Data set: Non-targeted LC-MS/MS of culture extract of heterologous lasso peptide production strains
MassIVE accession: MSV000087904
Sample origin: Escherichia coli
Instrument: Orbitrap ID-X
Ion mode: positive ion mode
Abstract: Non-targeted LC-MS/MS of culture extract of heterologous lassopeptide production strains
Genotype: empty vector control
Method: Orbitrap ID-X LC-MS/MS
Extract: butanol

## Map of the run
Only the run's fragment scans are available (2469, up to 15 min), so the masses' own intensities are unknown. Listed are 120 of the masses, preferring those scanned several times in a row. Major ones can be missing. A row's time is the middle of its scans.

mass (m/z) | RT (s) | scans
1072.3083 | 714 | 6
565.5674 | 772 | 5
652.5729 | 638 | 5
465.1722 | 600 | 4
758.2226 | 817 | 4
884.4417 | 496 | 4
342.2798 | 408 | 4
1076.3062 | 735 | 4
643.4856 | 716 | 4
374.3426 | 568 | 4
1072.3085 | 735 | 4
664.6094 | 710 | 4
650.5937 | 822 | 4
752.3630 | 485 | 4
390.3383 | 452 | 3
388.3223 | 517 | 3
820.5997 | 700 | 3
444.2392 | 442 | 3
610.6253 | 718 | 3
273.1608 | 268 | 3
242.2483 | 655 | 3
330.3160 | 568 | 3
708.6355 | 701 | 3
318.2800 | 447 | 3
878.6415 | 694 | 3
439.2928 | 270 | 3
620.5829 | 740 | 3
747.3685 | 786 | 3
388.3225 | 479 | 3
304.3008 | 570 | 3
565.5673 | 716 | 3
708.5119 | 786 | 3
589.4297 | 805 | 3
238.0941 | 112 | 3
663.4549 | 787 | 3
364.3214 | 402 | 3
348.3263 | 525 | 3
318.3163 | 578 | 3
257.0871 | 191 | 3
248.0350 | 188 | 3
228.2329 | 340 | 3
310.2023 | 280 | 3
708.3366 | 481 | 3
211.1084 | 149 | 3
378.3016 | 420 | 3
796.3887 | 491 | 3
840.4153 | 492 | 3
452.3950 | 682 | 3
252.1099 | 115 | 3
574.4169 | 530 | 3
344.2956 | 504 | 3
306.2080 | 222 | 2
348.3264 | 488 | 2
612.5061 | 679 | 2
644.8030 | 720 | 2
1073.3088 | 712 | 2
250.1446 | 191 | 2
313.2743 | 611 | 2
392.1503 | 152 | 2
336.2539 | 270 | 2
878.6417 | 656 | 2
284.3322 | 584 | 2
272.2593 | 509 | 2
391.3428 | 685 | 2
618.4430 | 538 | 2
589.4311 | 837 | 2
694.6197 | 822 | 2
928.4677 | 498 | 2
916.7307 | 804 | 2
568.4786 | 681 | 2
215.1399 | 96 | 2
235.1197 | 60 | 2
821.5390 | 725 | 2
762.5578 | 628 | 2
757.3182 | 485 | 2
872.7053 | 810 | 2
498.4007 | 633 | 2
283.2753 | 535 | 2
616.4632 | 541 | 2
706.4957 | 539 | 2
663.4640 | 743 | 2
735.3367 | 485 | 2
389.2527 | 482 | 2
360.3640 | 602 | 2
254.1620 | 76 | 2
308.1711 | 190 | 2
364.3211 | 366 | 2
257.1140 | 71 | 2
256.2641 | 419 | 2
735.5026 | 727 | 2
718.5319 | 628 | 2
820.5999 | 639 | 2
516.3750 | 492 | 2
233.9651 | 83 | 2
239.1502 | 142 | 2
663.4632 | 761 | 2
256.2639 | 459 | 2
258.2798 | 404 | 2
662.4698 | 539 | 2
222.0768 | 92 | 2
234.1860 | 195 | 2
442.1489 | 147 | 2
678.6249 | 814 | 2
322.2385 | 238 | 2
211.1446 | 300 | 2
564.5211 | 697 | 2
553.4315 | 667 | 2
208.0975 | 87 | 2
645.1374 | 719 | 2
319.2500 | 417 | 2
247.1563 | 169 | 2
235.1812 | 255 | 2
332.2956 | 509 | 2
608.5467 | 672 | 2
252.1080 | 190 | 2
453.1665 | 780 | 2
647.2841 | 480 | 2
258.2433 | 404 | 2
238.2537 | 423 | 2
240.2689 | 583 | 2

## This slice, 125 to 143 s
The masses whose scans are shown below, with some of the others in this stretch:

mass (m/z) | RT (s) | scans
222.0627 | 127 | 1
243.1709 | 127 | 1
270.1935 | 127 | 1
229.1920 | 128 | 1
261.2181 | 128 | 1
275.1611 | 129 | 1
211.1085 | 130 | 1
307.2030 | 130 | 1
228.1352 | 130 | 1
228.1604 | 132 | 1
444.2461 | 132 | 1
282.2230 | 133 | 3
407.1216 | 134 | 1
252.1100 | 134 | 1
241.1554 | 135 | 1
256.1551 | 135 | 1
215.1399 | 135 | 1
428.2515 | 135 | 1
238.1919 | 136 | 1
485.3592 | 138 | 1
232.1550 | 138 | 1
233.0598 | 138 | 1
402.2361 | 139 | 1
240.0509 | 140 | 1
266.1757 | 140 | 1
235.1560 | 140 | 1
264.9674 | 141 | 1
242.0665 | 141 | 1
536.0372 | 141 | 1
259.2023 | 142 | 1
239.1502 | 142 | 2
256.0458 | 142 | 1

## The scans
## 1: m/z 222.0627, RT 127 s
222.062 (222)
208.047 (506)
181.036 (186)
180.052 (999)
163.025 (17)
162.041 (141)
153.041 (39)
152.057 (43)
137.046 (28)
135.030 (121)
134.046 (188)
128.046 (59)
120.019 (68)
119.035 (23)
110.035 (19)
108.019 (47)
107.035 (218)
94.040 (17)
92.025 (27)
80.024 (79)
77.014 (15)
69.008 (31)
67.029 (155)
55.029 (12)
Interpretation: [M+H]+ of C8H7N5O3; a weak lead is COC(=O)c1cnc2nc(N)[nH]c(=O)c2n1 or something close to it. Class: Pteridines and derivatives.
Peak formulas, by exact mass: 67.029 C3H3N2+; 80.024 C3H2N3+; 107.035 C4H3N4+; 108.019 C4H2N3O+; 128.046 C4H6N3O2+ (C4H2N2O lost); 134.046 C5H4N5+ (C3H4O3 lost); 135.030 C5H3N4O+ (C3H5NO2 lost); 152.057 C5H6N5O+ (C3H2O2 lost); 162.041 C6H4N5O+ (C2H4O2 lost); 180.052 C6H6N5O2+ (C2H2O lost); 181.036 C6H5N4O3+ (C2H3N lost); 208.047 C7H6N5O3+ (CH2 lost); 222.062 precursor
Structure candidates for C8H7N5O3 [M+H]+, most likely first: 33% COC(=O)c1cnc2nc(N)[nH]c(=O)c2n1; 67% something else

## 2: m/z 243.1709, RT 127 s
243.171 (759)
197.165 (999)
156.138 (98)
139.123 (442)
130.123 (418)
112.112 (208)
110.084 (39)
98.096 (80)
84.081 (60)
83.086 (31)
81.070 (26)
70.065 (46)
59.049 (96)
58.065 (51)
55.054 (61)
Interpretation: Ion C12H23N2O3+, likely [M+H]+ of C12H22N2O3; structure open. Class: Carboxylic acids and derivatives.
Peak formulas, by exact mass: 55.054 C4H7+; 58.065 C3H8N+; 59.049 C3H7O+; 70.065 C4H8N+; 84.081 C5H10N+; 98.096 C6H12N+; 112.112 C7H14N+; 130.123 C7H16NO+; 139.123 C8H15N2+; 156.138 C9H18NO+ (C3H5NO2 lost); 197.165 C11H21N2O+ (CH2O2 lost); 243.171 precursor

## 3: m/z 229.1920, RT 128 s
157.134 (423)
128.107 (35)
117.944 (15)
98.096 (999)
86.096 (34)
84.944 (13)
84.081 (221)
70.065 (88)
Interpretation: Ion C12H25N2O2+, likely [M+H]+ of C12H24N2O2; structure open.
Peak formulas, by exact mass: 70.065 C4H8N+; 84.081 C5H10N+; 98.096 C6H12N+; 157.134 C8H17N2O+ (C4H8O lost)
Structure candidates for C12H24N2O2 [M+H]+, most likely first: 18% [O-][N+]1(CC[N+]2([O-])CCCCC2)CCCCC1; 6% 5-(piperidin-1-ylmethyl)-3-propyl-1,4,2-dioxazinane, CCCC1NOCC(CN2CCCCC2)O1; 76% something else

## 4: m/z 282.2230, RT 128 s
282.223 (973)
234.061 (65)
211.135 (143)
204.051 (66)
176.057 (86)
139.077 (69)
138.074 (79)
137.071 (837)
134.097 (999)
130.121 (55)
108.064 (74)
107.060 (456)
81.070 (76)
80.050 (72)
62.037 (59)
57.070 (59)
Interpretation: The ion is C20H28N+. This scan alone may not settle the call.

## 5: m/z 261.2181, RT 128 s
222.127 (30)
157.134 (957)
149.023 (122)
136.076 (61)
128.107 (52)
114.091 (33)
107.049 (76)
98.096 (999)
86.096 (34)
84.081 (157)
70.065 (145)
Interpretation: Ion C13H29N2O3+, likely [M+H]+ of C13H28N2O3; structure open.
Peak formulas, by exact mass: 70.065 C4H8N+; 84.081 C5H10N+; 98.096 C6H12N+; 107.049 C7H7O+; 128.107 C7H14NO+; 136.076 C8H10NO+; 157.134 C8H17N2O+

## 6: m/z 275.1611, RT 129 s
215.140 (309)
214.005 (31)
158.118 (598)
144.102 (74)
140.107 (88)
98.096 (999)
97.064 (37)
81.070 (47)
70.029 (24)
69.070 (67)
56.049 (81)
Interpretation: Ion C12H23N2O5+, likely [M+H]+ of C12H22N2O5; structure open. Class: Carboxylic acids and derivatives.
Peak formulas, by exact mass: 56.049 C3H6N+; 69.070 C5H9+; 81.070 C6H9+; 98.096 C6H12N+; 140.107 C8H14NO+; 144.102 C7H14NO2+; 158.118 C8H16NO2+; 215.140 C10H19N2O3+ (C2H4O2 lost)
Structure candidates for C12H22N2O5 [M+H]+, most likely first: 19% COC(=O)CNC(=O)C(NC(C)C(=O)OC)C(C)C; 81% something else

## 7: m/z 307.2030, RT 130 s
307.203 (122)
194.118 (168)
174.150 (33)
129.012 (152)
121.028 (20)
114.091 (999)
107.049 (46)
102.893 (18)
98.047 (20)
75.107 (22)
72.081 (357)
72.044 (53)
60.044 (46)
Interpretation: By mass alone: 114.091 C6H12NO+, 72.081 C4H10N+, 72.044 C3H6NO+. Candidate ion formulas, none certain: C17H27N2O3+, score 0.44. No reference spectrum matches.

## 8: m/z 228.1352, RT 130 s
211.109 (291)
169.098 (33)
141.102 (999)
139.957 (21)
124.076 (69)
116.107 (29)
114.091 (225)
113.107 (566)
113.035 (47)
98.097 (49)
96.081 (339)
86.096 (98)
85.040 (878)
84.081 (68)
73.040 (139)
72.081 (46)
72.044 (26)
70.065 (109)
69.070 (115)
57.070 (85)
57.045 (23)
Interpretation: Ion C10H18N3O3+, likely [M+H]+ of C10H17N3O3; structure open. Class: Carboxylic acids and derivatives.
Peak formulas, by exact mass: 57.070 C4H9+; 69.070 C5H9+; 70.065 C4H8N+; 72.081 C4H10N+; 73.040 C2H5N2O+; 84.081 C5H10N+; 85.040 C3H5N2O+; 86.096 C5H12N+; 96.081 C6H10N+; 98.097 C6H12N+; 113.035 C4H5N2O2+; 113.107 C6H13N2+; 114.091 C6H12NO+; 124.076 C7H10NO+; 141.102 C7H13N2O+ (C3H5NO2 lost); 211.109 C10H15N2O3+ (NH3 lost)
Structure candidates for C10H17N3O3 [M+H]+, most likely first: 38% Cordycedipeptide A, CCC(C)C1NC(=O)C(CC(N)=O)NC1=O; 18% CC(C)CC1NC(=O)C(CC(N)=O)NC1=O; 44% something else

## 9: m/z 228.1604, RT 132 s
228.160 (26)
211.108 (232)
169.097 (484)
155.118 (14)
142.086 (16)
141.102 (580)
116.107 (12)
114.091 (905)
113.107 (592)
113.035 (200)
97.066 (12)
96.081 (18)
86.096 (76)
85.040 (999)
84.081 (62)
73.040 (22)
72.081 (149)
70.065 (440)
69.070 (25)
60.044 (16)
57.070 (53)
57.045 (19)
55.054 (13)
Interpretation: Best ion formula, uncertain: C12H22NO3+. Much of the strong signal is not assigned to this ion.

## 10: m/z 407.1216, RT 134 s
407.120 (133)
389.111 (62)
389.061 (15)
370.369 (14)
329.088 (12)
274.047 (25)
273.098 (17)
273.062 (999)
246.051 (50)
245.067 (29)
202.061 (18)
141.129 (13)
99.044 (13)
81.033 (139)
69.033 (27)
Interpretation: [M+H]+ of C17H18N4O8; a weak lead is O=c1nc2n(CC(O)C(O)C(O)CO)c3cc4c(cc3nc-2c(=O)[nH]1)OCCO4 or something close to it. Class: Pteridines and derivatives.
Peak formulas, by exact mass: 81.033 C5H5O+; 246.051 C11H8N3O4+; 273.062 C12H9N4O4+; 407.120 precursor

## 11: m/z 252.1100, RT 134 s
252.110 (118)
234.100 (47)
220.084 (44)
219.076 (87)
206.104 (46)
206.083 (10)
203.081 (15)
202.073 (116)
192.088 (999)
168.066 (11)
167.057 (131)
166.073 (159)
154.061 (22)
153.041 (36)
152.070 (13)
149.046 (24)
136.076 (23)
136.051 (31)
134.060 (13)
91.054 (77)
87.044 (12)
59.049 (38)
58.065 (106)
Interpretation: Ion C10H14N5O3+, likely [M+H]+ of C10H13N5O3; structure open.
Peak formulas, by exact mass: 58.065 C3H8N+; 91.054 C7H7+; 166.073 C6H8N5O+ (C4H6O2 lost); 167.057 C6H7N4O2+ (C4H7NO lost); 192.088 C8H10N5O+ (C2H4O2 lost); 202.073 C9H8N5O+; 206.104 C9H12N5O+ (CH2O2 lost); 220.084 C9H10N5O2+ (CH4O lost); 252.110 precursor

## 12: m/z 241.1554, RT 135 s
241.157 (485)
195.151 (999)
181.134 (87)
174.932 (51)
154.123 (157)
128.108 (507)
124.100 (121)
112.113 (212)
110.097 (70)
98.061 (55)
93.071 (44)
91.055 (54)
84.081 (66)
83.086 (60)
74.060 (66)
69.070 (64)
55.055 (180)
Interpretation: Best ion formula, uncertain: C12H21N2O3+.
Peak formulas, by exact mass: 55.055 C4H7+; 69.070 C5H9+; 74.060 C3H8NO+; 83.086 C6H11+; 84.081 C5H10N+; 91.055 C7H7+; 93.071 C7H9+; 98.061 C5H8NO+; 110.097 C7H12N+; 112.113 C7H14N+; 128.108 C7H14NO+; 154.123 C9H16NO+ (C3H5NO2 lost); 181.134 C10H17N2O+ (C2H4O2 lost); 241.157 precursor
Structure candidates for C12H20N2O3 [M+H]+, most likely first: 14% N6-((S)-2-Amino-4-pentynoyl)lysine, C#CCC(N)C(=O)NCCCCC(C)C(=O)O; 86% something else

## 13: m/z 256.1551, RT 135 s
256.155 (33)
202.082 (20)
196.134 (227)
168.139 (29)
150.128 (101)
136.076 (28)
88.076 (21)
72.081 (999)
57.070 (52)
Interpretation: Best ion formula, uncertain: C13H22NO4+.
Peak formulas, by exact mass: 57.070 C4H9+; 72.081 C4H10N+; 150.128 C10H16N+; 196.134 C11H18NO2+ (C2H4O2 lost); 256.155 precursor

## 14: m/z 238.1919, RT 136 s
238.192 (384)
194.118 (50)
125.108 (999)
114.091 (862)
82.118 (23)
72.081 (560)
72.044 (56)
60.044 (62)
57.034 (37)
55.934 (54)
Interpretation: Best ion formula, uncertain: C13H24N3O+.
Peak formulas, by exact mass: 60.044 C2H6NO+; 72.044 C3H6NO+; 72.081 C4H10N+; 114.091 C6H12NO+; 125.108 C7H13N2+; 238.192 precursor

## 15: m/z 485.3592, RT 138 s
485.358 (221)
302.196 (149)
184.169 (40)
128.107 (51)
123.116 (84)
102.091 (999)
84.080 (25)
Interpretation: [M+H]+ of C26H48N2O6, probably CC1(C)CC(OC(=O)CCC(=O)OC2CC(C)(C)N(CCO)C(C)(C)C2)CC(C)(C)N1CCO. Class: Piperidines.
Peak formulas, by exact mass: 102.091 C5H12NO+; 123.116 C9H15+; 128.107 C7H14NO+; 184.169 C11H22NO+ from *C1CC(C)(C)N(CCO)C(C)(C)C1; 302.196 C15H28NO5+ from *OC(=O)CCC(=O)OC1CC(C)(C)N(CCO)C(C)(C)C1; 485.358 precursor
Structure candidates for C26H48N2O6 [M+H]+, most likely first: 72% CC1(C)CC(OC(=O)CCC(=O)OC2CC(C)(C)N(CCO)C(C)(C)C2)CC(C)(C)N1CCO; 4% CCON1C(C)(C)CC(OC(=O)CCC(=O)OC2CC(C)(C)N(OCC)C(C)(C)C2)CC1(C)C; 24% something else

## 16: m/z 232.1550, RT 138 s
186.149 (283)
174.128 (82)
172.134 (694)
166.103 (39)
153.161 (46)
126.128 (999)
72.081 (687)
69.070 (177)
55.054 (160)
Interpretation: The ion is C11H22NO4+. Class: Carboxylic acids and derivatives.
Peak formulas, by exact mass: 55.054 C4H7+; 69.070 C5H9+; 72.081 C4H10N+; 126.128 C8H16N+; 172.134 C9H18NO2+ (C2H4O2 lost); 186.149 C10H20NO2+ (CH2O2 lost)

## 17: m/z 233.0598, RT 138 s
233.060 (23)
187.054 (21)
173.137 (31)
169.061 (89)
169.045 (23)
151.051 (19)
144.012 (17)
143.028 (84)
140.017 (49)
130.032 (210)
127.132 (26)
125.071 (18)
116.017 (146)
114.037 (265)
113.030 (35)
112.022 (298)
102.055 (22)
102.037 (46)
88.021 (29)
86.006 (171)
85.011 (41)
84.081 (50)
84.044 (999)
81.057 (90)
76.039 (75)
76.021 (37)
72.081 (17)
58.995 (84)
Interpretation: The ion is C8H13N2O4S+. Class: Carboxylic acids and derivatives.
Peak formulas, by exact mass: 58.995 C2H3S+; 76.039 C2H6NO2+; 84.044 C4H6NO+; 84.081 C5H10N+; 85.011 C4H5S+; 86.006 C3H4NS+; 102.037 C4H8NS+; 112.022 C5H6NS+; 114.037 C5H8NS+; 116.017 C4H6NOS+; 130.032 C5H8NOS+; 140.017 C6H6NOS+ (C2H7NO3 lost); 143.028 C5H7N2OS+ (C3H6O3 lost); 169.061 C7H9N2O3+ (CH4OS lost); 233.060 precursor

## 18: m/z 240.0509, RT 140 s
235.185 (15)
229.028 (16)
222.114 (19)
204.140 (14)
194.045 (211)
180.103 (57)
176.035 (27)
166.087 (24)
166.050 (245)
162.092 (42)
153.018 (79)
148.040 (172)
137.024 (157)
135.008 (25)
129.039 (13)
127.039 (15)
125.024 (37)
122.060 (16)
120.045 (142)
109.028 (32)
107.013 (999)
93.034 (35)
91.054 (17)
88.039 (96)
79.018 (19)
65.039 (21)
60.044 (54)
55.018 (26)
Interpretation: The ion is C10H10NO6+.
Peak formulas, by exact mass: 60.044 C2H6NO+; 88.039 C3H6NO2+; 120.045 C7H6NO+; 137.024 C7H5O3+; 148.040 C8H6NO2+ (C2H4O4 lost); 153.018 C7H5O4+ (C3H5NO2 lost); 166.050 C8H8NO3+ (C2H2O3 lost); 194.045 C9H8NO4+ (CH2O2 lost)

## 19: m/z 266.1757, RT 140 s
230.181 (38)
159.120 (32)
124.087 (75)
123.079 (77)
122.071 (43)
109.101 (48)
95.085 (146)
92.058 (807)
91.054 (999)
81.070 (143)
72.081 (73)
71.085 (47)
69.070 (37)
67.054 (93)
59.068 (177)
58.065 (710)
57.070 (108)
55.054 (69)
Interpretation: Ion C15H24NO3+, likely [M+H]+ of C15H23NO3; structure open.
Peak formulas, by exact mass: 55.054 C4H7+; 57.070 C4H9+; 58.065 C3H8N+; 67.054 C5H7+; 71.085 C5H11+; 72.081 C4H10N+; 81.070 C6H9+; 91.054 C7H7+; 95.085 C7H11+; 109.101 C8H13+

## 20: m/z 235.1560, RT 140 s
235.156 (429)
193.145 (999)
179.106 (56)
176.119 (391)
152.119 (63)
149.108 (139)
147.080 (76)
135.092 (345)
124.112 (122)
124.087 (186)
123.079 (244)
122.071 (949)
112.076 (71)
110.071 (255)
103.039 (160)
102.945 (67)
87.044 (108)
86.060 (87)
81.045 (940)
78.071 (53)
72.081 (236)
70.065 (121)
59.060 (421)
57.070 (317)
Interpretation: Ion C12H19N4O+, likely [M+H]+ of C12H18N4O; structure open.
Peak formulas, by exact mass: 57.070 C4H9+; 59.060 C2H7N2+; 70.065 C4H8N+; 72.081 C4H10N+; 81.045 C4H5N2+; 86.060 C4H8NO+; 110.071 C5H8N3+; 122.071 C6H8N3+; 123.079 C6H9N3+•; 124.087 C6H10N3+; 124.112 C8H14N+; 135.092 C8H11N2+; 147.080 C10H11O+ (C2H8N4 lost); 149.108 C9H13N2+ (C3H6N2O lost); 152.119 C8H14N3+ (C4H5NO lost); 176.119 C10H14N3+ (C2H5NO lost); 193.145 C10H17N4+ (C2H2O lost); 235.156 precursor

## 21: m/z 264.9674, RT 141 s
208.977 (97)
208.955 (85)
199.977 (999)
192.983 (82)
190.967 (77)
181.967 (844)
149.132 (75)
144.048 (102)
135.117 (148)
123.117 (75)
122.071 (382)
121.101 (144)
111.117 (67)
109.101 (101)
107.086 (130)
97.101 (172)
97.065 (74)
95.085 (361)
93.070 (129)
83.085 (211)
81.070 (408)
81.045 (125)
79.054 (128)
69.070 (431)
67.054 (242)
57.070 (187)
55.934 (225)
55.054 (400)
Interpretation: By mass alone: 57.070 C4H9+, 55.054 C4H7+. No formula scored well. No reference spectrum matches.

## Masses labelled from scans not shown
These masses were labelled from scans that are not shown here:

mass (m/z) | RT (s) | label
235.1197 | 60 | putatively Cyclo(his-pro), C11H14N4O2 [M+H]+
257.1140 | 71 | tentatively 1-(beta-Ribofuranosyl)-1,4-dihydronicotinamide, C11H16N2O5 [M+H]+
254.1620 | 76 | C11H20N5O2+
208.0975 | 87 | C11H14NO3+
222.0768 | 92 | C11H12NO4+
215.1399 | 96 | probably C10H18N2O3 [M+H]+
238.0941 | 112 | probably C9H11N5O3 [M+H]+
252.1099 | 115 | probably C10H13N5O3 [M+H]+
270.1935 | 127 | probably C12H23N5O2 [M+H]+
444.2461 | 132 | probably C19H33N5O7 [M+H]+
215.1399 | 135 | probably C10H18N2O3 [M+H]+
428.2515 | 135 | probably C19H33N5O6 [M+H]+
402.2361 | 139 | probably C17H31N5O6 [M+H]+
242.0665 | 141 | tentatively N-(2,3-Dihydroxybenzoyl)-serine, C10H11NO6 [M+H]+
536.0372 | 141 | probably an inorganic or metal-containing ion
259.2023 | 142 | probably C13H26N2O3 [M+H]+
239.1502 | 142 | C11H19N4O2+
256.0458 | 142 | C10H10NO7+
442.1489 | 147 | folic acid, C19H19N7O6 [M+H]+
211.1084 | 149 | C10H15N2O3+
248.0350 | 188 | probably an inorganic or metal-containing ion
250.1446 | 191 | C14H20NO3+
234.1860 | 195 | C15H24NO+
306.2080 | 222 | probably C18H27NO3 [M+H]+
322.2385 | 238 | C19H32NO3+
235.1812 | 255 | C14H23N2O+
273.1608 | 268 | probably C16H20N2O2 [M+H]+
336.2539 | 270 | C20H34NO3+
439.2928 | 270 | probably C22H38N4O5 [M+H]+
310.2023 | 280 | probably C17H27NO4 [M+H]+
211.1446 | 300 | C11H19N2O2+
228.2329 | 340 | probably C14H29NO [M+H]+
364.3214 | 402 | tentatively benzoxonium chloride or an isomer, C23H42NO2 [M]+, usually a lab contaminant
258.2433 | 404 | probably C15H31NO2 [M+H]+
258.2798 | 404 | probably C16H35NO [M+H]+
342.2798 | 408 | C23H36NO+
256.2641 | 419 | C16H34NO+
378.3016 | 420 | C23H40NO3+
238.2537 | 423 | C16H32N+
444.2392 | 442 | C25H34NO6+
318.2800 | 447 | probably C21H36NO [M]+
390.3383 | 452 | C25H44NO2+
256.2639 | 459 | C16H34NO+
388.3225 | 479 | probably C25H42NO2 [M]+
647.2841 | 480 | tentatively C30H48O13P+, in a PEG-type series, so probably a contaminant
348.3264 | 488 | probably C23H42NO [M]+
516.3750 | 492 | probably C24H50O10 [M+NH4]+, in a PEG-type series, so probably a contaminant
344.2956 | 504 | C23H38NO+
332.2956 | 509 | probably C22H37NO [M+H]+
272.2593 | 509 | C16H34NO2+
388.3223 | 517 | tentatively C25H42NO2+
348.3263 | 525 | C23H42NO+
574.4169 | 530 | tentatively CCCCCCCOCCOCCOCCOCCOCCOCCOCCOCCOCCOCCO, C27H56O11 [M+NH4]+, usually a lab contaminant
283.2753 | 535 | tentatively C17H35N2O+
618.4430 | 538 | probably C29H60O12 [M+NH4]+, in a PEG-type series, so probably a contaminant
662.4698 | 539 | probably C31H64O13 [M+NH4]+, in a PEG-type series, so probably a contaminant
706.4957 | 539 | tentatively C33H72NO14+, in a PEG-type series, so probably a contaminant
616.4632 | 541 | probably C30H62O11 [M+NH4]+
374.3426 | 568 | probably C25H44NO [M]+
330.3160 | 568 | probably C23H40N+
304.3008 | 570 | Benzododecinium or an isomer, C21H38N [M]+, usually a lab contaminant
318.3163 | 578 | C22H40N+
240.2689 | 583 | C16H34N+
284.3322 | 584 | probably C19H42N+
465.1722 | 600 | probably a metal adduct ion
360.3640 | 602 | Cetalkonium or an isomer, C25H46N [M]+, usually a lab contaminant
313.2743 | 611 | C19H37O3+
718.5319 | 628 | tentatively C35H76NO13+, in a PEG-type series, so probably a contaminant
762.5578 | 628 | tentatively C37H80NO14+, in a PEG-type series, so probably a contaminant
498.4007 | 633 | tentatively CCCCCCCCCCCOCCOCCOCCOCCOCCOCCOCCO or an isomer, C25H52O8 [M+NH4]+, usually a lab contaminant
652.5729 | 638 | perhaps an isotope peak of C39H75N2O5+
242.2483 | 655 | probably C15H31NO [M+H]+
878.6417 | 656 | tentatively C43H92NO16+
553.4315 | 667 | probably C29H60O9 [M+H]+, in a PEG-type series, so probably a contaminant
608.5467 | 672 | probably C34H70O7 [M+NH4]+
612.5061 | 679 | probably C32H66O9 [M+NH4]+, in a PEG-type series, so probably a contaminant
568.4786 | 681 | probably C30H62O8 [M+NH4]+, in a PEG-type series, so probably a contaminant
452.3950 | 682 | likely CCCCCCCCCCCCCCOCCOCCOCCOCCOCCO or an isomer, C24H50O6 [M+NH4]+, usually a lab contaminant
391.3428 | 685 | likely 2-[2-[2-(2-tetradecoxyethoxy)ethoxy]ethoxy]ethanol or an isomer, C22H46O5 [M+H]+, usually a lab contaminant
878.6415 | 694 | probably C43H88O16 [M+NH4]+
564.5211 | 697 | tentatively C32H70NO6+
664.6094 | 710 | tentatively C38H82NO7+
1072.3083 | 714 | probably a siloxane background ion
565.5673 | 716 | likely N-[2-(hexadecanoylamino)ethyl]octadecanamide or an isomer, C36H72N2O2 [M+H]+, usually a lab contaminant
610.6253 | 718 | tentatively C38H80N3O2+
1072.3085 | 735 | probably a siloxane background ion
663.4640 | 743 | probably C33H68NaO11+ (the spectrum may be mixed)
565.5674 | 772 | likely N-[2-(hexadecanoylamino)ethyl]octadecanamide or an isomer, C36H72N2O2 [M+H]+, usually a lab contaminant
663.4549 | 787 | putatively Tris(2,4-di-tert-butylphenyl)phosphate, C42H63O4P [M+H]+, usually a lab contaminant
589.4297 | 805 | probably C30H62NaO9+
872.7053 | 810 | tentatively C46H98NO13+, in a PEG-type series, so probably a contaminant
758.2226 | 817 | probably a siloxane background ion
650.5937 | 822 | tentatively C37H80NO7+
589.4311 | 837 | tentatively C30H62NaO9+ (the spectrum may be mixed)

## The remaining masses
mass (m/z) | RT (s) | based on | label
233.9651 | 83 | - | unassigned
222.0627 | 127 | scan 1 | tentatively COC(=O)c1cnc2nc(N)[nH]c(=O)c2n1 or an isomer, C8H7N5O3 [M+H]+
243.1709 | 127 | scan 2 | probably C12H22N2O3 [M+H]+
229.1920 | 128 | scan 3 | probably C12H24N2O2 [M+H]+
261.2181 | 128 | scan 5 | probably C13H28N2O3 [M+H]+
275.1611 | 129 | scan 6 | probably C12H22N2O5 [M+H]+
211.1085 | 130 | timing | probably [M+H-NH3]+ of the molecule that gives 228.1352 (C10H17N3O3)
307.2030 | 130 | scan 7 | unassigned
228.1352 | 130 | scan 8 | probably C10H17N3O3 [M+H]+
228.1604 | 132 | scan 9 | tentatively C12H22NO3+ (the spectrum may be mixed)
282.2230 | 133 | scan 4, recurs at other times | probably C20H28N+ (perhaps background, or a peak's tail)
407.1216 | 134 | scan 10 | tentatively O=c1nc2n(CC(O)C(O)C(O)CO)c3cc4c(cc3nc-2c(=O)[nH]1)OCCO4 or an isomer, C17H18N4O8 [M+H]+
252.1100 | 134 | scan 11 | probably C10H13N5O3 [M+H]+
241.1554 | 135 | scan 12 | tentatively C12H21N2O3+
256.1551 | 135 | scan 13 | tentatively C13H22NO4+
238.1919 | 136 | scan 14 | tentatively C13H24N3O+
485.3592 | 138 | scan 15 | likely CC1(C)CC(OC(=O)CCC(=O)OC2CC(C)(C)N(CCO)C(C)(C)C2)CC(C)(C)N1CCO, C26H48N2O6 [M+H]+, usually a lab contaminant
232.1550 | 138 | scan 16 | C11H22NO4+
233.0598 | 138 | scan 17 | C8H13N2O4S+
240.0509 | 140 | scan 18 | C10H10NO6+
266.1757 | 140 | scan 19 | probably C15H23NO3 [M+H]+
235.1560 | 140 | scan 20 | probably C12H18N4O [M+H]+
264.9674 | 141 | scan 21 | unassigned
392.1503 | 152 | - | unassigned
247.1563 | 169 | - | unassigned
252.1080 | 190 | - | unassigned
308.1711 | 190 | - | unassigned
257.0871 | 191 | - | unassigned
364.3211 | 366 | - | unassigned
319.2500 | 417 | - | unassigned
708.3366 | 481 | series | likely an ethoxylated polymer, one of a series 44.026 Da apart in neutral mass
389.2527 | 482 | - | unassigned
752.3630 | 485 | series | likely an ethoxylated polymer, one of a series 44.026 Da apart in neutral mass
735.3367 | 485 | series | likely an ethoxylated polymer, one of a series 44.026 Da apart in neutral mass
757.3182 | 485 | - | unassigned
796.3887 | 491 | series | likely an ethoxylated polymer, one of a series 44.026 Da apart in neutral mass
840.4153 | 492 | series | likely an ethoxylated polymer, one of a series 44.026 Da apart in neutral mass
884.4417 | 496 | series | likely an ethoxylated polymer, one of a series 44.026 Da apart in neutral mass
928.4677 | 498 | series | likely an ethoxylated polymer, one of a series 44.026 Da apart in neutral mass
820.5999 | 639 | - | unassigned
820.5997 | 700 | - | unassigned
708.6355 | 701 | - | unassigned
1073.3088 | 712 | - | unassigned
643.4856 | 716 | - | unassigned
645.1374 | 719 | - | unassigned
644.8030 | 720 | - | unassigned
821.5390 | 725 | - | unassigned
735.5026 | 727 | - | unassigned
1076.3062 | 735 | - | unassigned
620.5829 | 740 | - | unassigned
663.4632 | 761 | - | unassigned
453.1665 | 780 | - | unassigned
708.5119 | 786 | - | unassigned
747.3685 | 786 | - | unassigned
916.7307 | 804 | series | likely an ethoxylated polymer, one of a series 44.026 Da apart in neutral mass
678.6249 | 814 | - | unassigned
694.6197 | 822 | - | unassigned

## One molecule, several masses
- At 130 s, 2 masses probably come from one molecule, C10H17N3O3: 228.1352 [M+H]+ and 211.1085 [M+H-NH3]+.